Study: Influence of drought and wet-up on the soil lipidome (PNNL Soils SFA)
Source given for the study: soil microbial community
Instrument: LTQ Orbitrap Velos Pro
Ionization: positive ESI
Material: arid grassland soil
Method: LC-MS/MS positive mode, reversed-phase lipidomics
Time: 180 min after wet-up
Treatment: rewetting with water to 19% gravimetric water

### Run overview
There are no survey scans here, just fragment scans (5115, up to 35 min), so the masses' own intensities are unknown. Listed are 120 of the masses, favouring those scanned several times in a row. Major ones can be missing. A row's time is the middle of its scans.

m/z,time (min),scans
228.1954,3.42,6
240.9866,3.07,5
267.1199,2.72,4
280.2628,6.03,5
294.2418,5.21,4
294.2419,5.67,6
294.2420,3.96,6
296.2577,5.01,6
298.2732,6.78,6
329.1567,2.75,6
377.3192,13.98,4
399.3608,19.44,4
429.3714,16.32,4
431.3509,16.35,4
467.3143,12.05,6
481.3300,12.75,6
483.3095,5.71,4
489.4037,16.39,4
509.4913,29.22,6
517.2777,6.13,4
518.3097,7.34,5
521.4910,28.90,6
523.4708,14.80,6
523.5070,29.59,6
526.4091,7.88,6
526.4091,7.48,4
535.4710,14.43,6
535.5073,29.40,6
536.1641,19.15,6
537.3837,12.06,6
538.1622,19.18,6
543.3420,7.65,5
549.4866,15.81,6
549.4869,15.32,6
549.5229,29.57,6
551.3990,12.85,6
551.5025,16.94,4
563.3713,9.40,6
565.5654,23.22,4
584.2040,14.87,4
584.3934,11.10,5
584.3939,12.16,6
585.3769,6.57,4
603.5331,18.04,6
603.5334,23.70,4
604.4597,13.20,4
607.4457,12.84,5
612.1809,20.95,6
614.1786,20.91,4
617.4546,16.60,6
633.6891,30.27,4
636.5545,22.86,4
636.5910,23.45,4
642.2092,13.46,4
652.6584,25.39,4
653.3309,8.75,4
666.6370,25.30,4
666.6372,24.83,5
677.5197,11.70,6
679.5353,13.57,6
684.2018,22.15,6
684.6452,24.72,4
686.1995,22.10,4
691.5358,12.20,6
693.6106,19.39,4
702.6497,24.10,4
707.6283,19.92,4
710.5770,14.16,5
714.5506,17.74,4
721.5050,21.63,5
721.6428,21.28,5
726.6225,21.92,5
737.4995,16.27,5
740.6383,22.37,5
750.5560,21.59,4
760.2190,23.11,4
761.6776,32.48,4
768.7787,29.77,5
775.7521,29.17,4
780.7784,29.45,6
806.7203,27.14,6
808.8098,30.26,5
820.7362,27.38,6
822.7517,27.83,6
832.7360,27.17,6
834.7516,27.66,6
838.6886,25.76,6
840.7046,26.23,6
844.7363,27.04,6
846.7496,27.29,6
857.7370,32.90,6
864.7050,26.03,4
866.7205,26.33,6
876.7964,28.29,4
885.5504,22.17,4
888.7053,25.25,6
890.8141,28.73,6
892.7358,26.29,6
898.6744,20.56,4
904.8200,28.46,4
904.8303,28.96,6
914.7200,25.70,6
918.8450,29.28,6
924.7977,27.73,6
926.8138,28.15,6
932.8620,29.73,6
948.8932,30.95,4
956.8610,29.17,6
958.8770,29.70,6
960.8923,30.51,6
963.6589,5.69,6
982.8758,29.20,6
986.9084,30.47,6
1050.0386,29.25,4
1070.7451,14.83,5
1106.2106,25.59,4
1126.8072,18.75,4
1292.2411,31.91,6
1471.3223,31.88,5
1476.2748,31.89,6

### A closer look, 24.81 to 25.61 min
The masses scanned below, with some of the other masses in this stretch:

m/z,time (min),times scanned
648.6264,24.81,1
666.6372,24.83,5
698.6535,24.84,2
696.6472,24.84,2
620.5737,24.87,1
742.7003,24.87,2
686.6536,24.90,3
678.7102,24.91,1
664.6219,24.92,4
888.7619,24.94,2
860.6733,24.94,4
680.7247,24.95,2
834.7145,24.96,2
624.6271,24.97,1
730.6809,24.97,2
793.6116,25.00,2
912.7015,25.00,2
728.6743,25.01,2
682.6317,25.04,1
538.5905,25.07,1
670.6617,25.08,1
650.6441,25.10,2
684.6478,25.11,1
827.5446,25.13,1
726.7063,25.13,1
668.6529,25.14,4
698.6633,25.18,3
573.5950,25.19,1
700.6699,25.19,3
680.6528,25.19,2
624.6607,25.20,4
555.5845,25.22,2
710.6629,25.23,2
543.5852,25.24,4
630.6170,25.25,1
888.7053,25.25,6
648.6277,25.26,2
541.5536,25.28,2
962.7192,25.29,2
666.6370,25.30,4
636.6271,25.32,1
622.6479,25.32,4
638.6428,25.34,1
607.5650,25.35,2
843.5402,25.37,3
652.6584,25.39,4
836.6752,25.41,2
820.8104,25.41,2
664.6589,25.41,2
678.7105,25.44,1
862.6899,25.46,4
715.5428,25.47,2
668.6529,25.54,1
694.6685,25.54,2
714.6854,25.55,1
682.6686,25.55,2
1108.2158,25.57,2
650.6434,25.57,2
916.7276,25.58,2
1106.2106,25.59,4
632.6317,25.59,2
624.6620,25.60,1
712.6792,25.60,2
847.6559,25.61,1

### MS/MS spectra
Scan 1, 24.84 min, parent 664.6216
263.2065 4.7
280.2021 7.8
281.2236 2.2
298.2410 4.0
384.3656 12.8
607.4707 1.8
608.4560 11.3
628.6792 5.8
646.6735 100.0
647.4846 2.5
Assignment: Composition C42H82NO4+; not identified further. A better scan would help confirm this. Much of the strong signal is not assigned to this ion.

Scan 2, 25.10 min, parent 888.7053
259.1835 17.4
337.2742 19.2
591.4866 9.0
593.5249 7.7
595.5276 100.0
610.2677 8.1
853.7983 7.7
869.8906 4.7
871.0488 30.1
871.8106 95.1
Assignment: Ion formula probably C57H94NO6+.

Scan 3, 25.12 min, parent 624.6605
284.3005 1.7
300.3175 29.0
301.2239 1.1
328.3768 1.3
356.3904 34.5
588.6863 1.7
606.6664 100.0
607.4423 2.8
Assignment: Ion formula probably C41H86NO2+. A better scan would help confirm this. Much of the strong signal is not assigned to this ion.

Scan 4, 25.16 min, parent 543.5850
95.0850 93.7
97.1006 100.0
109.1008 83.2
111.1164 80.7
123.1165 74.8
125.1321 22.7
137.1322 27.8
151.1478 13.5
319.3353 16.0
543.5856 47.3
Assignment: Ion formula probably C39H75+.
Peaks: 95.0850 = C7H11+; 97.1006 = C7H13+; 109.1008 = C8H13+; 111.1164 = C8H15+; 123.1165 = C9H15+; 125.1321 = C9H17+; 137.1322 = C10H17+; 151.1478 = C11H19+; 319.3353 = C23H43+; 543.5856 = C39H75+ precursor

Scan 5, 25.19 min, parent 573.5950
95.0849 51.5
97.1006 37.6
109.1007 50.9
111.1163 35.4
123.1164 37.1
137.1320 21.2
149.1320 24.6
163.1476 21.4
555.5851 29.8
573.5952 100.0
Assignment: Ion formula probably C40H77O+.
Peaks: 95.0849 = C7H11+; 97.1006 = C7H13+; 109.1007 = C8H13+; 111.1163 = C8H15+; 123.1164 = C9H15+; 137.1320 = C10H17+; 149.1320 = C11H17+; 163.1476 = C12H19+; 555.5851 = C40H75+ loss of H2O; 573.5952 = C40H77O+ precursor

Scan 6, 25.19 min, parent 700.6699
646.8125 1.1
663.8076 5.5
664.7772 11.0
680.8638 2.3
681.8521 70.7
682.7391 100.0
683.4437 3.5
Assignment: Ion formula probably C43H88NO5+. The selected precursor is its M+2 isotope peak.

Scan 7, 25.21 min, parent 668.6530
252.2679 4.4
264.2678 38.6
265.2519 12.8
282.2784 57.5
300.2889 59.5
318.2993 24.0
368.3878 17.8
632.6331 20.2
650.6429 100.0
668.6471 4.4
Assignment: Probably Cer 42:0;O3, C42H85NO4, as [M+H]+.
Peaks: 252.2679 = C17H34N+; 264.2678 = C18H34N+; 265.2519 = C18H33O+; 282.2784 = C18H36NO+; 300.2889 = C18H38NO2+; 318.2993 = C18H40NO3+; 368.3878 = C24H50NO+; 632.6331 = C42H82NO2+ loss of 2 H2O; 650.6429 = C42H84NO3+ loss of H2O; 668.6471 = C42H86NO4+ precursor

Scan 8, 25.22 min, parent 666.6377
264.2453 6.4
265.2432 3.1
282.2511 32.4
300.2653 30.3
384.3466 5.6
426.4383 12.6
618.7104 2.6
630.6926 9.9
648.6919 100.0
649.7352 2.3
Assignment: Ion formula probably C42H84NO4+. A better scan would help confirm this. Much of the strong signal is not assigned to this ion.

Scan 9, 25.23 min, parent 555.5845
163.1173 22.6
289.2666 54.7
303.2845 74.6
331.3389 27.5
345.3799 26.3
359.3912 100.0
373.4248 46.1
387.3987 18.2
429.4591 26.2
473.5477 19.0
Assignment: Composition C40H75+; not identified further. A better scan would help confirm this. Much of the strong signal is not assigned to this ion.

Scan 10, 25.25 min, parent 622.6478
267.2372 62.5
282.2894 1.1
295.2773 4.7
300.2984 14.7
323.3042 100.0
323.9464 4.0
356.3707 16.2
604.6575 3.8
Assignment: Ion formula probably C41H84NO2+. A better scan would help confirm this. Much of the strong signal is not assigned to this ion.

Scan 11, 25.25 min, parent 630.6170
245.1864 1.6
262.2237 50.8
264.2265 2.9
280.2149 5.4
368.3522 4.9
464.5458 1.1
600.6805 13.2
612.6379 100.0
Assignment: Ion formula probably C42H80NO2+. A better scan would help confirm this. Much of the strong signal is not assigned to this ion.

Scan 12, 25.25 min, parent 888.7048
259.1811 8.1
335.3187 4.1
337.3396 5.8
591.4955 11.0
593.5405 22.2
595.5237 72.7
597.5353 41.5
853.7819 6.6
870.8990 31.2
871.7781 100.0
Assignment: Ion formula probably C57H94NO6+.

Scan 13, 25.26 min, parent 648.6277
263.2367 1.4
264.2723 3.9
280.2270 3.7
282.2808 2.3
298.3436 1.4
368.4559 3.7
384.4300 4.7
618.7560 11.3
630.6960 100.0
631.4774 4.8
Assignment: Ion formula probably C42H82NO3+. A better scan would help confirm this. Much of the strong signal is not assigned to this ion.

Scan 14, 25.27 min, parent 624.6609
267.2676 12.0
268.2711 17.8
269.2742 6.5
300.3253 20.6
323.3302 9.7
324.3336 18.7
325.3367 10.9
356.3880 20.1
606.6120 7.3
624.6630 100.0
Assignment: Ion formula probably C41H86NO2+. A better scan would help confirm this.
Peaks: 267.2676 = C18H35O+; 300.3253 = C19H42NO+; 323.3302 = C22H43O+; 356.3880 = C23H50NO+; 624.6630 = C41H86NO2+ precursor

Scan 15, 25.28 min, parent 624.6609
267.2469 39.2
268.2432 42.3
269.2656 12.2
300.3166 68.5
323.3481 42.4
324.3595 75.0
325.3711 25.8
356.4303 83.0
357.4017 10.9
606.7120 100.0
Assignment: Ion formula probably C41H86NO2+. A better scan would help confirm this. Much of the strong signal is not assigned to this ion.

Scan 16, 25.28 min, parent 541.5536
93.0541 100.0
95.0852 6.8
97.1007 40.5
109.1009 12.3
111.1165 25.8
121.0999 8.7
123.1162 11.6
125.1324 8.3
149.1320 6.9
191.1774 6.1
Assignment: Formula candidates: C35H73O3+, score 0.87. If right, neutral C35H72O3, [M+H]+. Under C35H73O3+: peaks explained: 149.1320 C11H17+, 125.1324 C9H17+, 123.1162 C9H15+, 121.0999 C9H13+, 111.1165 C8H15+, 109.1009 C8H13+, 97.1007 C7H13+, 95.0852 C7H11+, 93.0541 C3H9O3+. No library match.

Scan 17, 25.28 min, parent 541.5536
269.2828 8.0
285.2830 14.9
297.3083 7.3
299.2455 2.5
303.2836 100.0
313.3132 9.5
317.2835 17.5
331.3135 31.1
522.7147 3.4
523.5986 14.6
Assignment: Ion formula probably C35H73O3+. Much of the strong signal is not assigned to this ion.

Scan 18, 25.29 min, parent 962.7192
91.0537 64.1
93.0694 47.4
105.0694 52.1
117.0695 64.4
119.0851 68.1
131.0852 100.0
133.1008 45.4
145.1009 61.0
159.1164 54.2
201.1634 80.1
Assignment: C63H92O6, seen as [M+NH4]+: TG 60:15. Belongs to triacylglycerol.
Peaks: 91.0537 = C7H7+; 93.0694 = C7H9+; 105.0694 = C8H9+; 117.0695 = C9H9+; 119.0851 = C9H11+; 131.0852 = C10H11+; 133.1008 = C10H13+; 145.1009 = C11H13+; 159.1164 = C12H15+; 201.1634 = C15H21+

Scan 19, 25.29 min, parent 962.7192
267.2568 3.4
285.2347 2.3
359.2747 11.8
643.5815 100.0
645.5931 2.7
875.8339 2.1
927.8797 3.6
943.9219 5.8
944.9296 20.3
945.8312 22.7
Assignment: Ion formula probably C63H96NO6+.
Peaks: 643.5815 = C46H75O+

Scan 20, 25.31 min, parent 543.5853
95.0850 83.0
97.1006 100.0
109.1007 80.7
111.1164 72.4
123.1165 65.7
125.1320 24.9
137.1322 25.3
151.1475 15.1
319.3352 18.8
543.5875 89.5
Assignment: Ion formula probably C39H75+.
Peaks: 95.0850 = C7H11+; 97.1006 = C7H13+; 109.1007 = C8H13+; 111.1164 = C8H15+; 123.1165 = C9H15+; 125.1320 = C9H17+; 137.1322 = C10H17+; 151.1475 = C11H19+; 319.3352 = C23H43+; 543.5875 = C39H75+ precursor

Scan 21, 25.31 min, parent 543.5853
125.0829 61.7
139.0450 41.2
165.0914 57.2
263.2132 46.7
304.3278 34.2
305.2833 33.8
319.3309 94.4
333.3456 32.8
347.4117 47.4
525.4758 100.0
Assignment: Ion formula probably C39H75+. A better scan would help confirm this. Much of the strong signal is not assigned to this ion.

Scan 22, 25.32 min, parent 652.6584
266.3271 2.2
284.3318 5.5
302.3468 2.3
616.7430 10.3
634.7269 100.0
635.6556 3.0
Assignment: Composition C42H86NO3+; not identified further. A better scan would help confirm this. Much of the strong signal is not assigned to this ion.

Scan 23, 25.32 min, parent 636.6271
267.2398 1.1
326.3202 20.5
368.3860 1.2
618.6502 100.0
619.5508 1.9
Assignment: Ion formula probably C41H82NO3+. Much of the strong signal is not assigned to this ion.

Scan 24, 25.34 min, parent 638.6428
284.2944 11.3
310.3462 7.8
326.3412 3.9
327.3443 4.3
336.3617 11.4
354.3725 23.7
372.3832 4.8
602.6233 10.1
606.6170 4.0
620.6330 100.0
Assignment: Probably Cer 41:0;O2, C41H83NO3, as [M+H]+.
Peaks: 284.2944 = C18H38NO+; 310.3462 = C21H44N+; 336.3617 = C23H46N+; 354.3725 = C23H48NO+; 372.3832 = C23H50NO2+; 602.6233 = C41H80NO+ loss of 2 H2O; 620.6330 = C41H82NO2+ loss of H2O

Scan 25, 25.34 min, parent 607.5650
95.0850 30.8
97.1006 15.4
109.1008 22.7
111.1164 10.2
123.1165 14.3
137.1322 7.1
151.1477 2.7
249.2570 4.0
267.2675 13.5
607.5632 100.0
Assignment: Composition C39H75O4+; not identified further. Likely class: Glycerolipids.
Peaks: 95.0850 = C7H11+; 97.1006 = C7H13+; 109.1008 = C8H13+; 111.1164 = C8H15+; 123.1165 = C9H15+; 137.1322 = C10H17+; 151.1477 = C11H19+; 249.2570 = C18H33+; 267.2675 = C18H35O+; 607.5632 = C39H75O4+ precursor

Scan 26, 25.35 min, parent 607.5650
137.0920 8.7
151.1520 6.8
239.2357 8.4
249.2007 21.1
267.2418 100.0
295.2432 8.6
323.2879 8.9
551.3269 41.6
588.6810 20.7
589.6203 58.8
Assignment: Composition C39H75O4+; not identified further. A better scan would help confirm this.

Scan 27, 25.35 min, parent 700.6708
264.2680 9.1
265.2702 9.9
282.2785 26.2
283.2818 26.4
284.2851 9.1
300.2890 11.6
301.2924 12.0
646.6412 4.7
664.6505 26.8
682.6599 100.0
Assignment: Ion formula probably C43H88NO5+. The selected precursor is its M+2 isotope peak.

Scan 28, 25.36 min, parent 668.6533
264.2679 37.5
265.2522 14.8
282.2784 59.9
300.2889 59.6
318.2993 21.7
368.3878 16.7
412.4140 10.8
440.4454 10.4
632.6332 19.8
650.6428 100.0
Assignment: Probably Cer 42:0;O3, C42H85NO4, as [M+H]+.
Peaks: 264.2679 = C18H34N+; 265.2522 = C18H33O+; 282.2784 = C18H36NO+; 300.2889 = C18H38NO2+; 318.2993 = C18H40NO3+; 368.3878 = C24H50NO+; 412.4140 = C26H54NO2+; 440.4454 = C28H58NO2+; 632.6332 = C42H82NO2+ loss of 2 H2O; 650.6428 = C42H84NO3+ loss of H2O

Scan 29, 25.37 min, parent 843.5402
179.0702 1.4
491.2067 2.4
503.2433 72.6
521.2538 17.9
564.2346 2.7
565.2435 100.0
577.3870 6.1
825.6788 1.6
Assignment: Ion formula probably C53H71N4O5+.
Peaks: 503.2433 = C32H31N4O2+; 521.2538 = C32H33N4O3+; 565.2435 = C33H33N4O5+

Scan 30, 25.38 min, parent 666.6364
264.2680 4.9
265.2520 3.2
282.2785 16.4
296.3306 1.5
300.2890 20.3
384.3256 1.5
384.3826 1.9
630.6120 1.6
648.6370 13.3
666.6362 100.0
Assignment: Probably Cer 42:1;O3, C42H83NO4, as [M+H]+.
Peaks: 264.2680 = C18H34N+; 265.2520 = C18H33O+; 282.2785 = C18H36NO+; 296.3306 = C20H42N+; 300.2890 = C18H38NO2+; 384.3826 = C24H50NO2+; 666.6362 = C42H84NO4+ precursor

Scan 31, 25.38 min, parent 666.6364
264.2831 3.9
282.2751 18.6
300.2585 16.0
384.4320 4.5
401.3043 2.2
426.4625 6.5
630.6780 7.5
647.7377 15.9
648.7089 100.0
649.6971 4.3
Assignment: Ion formula probably C42H84NO4+. Much of the strong signal is not assigned to this ion.

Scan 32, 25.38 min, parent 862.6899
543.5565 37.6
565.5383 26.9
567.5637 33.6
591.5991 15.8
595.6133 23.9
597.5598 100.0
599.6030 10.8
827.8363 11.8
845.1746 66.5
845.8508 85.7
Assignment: Ion formula probably C55H92NO6+.

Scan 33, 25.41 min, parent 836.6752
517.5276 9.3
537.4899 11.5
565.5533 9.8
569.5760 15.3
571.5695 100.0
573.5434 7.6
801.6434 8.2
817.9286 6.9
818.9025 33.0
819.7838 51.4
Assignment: Ion formula probably C53H90NO6+. A better scan would help confirm this.

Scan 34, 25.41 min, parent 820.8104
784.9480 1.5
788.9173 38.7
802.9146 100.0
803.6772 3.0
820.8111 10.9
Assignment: Composition C53H106NO4+; not identified further. A better scan would help confirm this. Much of the strong signal is not assigned to this ion.

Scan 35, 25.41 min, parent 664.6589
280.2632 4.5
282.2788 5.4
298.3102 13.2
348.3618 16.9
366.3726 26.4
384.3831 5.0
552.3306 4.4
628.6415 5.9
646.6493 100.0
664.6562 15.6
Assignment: Composition C43H86NO3+; not identified further. Likely class: Sphingolipids.
Peaks: 280.2632 = C18H34NO+; 282.2788 = C18H36NO+; 298.3102 = C19H40NO+; 348.3618 = C24H46N+; 366.3726 = C24H48NO+; 384.3831 = C24H50NO2+; 646.6493 = C43H84NO2+ loss of H2O; 664.6562 = C43H86NO3+ precursor

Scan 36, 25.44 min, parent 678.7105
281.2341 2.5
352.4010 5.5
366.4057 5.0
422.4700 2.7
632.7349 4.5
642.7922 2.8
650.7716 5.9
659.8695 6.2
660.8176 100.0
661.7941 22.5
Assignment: Ion formula probably C45H92NO2+. A better scan would help confirm this.

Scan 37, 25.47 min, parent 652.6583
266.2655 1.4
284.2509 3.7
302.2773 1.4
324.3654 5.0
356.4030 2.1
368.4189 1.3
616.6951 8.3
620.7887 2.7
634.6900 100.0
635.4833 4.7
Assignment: Composition C42H86NO3+; not identified further. A better scan would help confirm this. Much of the strong signal is not assigned to this ion.

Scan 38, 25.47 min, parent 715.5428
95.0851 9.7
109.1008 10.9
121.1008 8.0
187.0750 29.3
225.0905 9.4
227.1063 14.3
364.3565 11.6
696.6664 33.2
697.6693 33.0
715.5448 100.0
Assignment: Ion formula probably C51H71O2+.
Peaks: 95.0851 = C7H11+; 109.1008 = C8H13+; 121.1008 = C9H13+; 187.0750 = C12H11O2+; 225.0905 = C15H13O2+; 227.1063 = C15H15O2+; 715.5448 = C51H71O2+ precursor

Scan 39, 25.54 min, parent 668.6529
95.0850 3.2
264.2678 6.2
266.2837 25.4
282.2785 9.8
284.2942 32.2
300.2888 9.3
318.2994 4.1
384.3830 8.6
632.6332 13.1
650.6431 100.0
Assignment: Ion C42H86NO4+, likely [M+H]+ of C42H85NO4; structure open. Likely class: Sphingolipids.
Peaks: 264.2678 = C18H34N+; 266.2837 = C18H36N+; 282.2785 = C18H36NO+; 284.2942 = C18H38NO+; 300.2888 = C18H38NO2+; 318.2994 = C18H40NO3+; 384.3830 = C24H50NO2+; 632.6332 = C42H82NO2+ loss of 2 H2O; 650.6431 = C42H84NO3+ loss of H2O

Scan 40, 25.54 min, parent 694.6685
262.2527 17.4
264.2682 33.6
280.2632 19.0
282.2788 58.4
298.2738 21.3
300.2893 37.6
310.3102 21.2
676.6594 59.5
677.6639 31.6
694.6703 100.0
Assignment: Composition C44H88NO4+; not identified further. Likely class: Sphingolipids.
Peaks: 262.2527 = C18H32N+; 264.2682 = C18H34N+; 280.2632 = C18H34NO+; 282.2788 = C18H36NO+; 298.2738 = C18H36NO2+; 300.2893 = C18H38NO2+; 310.3102 = C20H40NO+; 676.6594 = C44H86NO3+ loss of H2O; 694.6703 = C44H88NO4+ precursor

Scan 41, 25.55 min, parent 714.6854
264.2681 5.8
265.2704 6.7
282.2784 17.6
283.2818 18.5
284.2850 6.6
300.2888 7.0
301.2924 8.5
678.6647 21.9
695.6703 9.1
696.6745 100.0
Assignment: Ion formula probably C44H90NO5+. The selected precursor is its M+2 isotope peak.

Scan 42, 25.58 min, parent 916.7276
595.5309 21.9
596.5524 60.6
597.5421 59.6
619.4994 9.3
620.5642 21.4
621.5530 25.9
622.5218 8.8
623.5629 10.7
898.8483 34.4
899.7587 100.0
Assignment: Ion formula probably C59H96NO6+. The selected precursor is its M+2 isotope peak.

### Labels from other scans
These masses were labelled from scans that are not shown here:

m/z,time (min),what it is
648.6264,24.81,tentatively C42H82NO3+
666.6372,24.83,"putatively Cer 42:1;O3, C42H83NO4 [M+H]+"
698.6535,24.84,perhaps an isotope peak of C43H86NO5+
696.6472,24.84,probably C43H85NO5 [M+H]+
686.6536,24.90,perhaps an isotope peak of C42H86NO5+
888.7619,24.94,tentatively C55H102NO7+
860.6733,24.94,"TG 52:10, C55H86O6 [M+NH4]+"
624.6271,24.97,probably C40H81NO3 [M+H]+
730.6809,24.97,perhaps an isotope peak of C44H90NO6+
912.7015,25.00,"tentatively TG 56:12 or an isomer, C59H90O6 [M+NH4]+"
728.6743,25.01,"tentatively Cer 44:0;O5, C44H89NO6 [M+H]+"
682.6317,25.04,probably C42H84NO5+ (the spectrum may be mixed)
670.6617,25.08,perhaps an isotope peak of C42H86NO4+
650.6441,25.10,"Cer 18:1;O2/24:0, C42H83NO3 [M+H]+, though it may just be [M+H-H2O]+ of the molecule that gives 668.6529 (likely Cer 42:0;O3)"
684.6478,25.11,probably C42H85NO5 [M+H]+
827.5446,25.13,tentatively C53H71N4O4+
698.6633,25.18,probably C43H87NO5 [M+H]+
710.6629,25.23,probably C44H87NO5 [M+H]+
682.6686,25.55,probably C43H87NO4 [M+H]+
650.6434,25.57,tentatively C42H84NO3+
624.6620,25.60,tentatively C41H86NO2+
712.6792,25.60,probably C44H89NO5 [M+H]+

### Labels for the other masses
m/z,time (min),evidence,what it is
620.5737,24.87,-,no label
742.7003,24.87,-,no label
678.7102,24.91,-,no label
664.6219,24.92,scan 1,probably C42H82NO4+ (the spectrum may be mixed)
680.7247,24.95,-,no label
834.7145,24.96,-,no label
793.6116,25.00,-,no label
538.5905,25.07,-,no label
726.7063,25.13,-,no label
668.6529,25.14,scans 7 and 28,"likely Cer 42:0;O3, C42H85NO4 [M+H]+"
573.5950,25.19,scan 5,tentatively C40H77O+
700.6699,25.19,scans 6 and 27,perhaps an isotope peak of C43H88NO5+
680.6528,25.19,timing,probably [M+H-H2O]+ of the molecule that gives 698.6633 (C43H87NO5)
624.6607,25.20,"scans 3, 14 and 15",tentatively C41H86NO2+ (the spectrum may be mixed)
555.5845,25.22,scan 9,probably C40H75+ (the spectrum may be mixed)
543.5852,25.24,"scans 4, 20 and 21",tentatively C39H75+
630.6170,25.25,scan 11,tentatively C42H80NO2+ (the spectrum may be mixed)
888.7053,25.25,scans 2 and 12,tentatively C57H94NO6+
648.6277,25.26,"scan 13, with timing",probably [M+H-H2O]+ of the molecule that gives 666.6370 (likely Cer 42:1;O3)
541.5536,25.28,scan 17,tentatively C35H73O3+ (the spectrum may be mixed)
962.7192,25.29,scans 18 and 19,"putatively TG 60:15, C63H92O6 [M+NH4]+"
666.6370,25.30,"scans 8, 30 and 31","likely Cer 42:1;O3, C42H83NO4 [M+H]+"
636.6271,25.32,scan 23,tentatively C41H82NO3+ (the spectrum may be mixed)
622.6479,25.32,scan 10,tentatively C41H84NO2+ (the spectrum may be mixed)
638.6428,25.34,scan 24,"likely Cer 41:0;O2, C41H83NO3 [M+H]+"
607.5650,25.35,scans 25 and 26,C39H75O4+
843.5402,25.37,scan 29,tentatively C53H71N4O5+
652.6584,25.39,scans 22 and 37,probably C42H86NO3+ (the spectrum may be mixed)
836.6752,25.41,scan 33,tentatively C53H90NO6+
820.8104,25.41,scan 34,probably C53H106NO4+ (the spectrum may be mixed)
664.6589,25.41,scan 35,C43H86NO3+
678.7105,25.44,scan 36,tentatively C45H92NO2+
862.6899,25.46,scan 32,tentatively C55H92NO6+
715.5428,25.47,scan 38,tentatively C51H71O2+
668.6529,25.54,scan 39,probably C42H85NO4 [M+H]+
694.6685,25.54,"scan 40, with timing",probably [M+H-H2O]+ of the molecule that gives 712.6792 (C44H89NO5)
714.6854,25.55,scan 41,perhaps an isotope peak of C44H90NO5+
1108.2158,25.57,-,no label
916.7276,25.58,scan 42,perhaps an isotope peak of C59H96NO6+
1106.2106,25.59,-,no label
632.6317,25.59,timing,probably [M+H-2H2O]+ of the molecule that gives 668.6529 (C42H85NO4)
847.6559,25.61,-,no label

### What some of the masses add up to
- At 25.18 min, 2 masses probably come from one molecule, C43H87NO5: 698.6633 [M+H]+ and 680.6528 [M+H-H2O]+.
- At 25.30 min, 2 masses probably come from one molecule, likely Cer 42:1;O3 (C42H83NO4): 666.6370 [M+H]+ and 648.6277 [M+H-H2O]+.
- At 25.54 min, 2 masses probably come from one molecule, C42H85NO4: 668.6529 [M+H]+ and 632.6317 [M+H-2H2O]+.
- At 25.60 min, 2 masses probably come from one molecule, C44H89NO5: 712.6792 [M+H]+ and 694.6685 [M+H-H2O]+.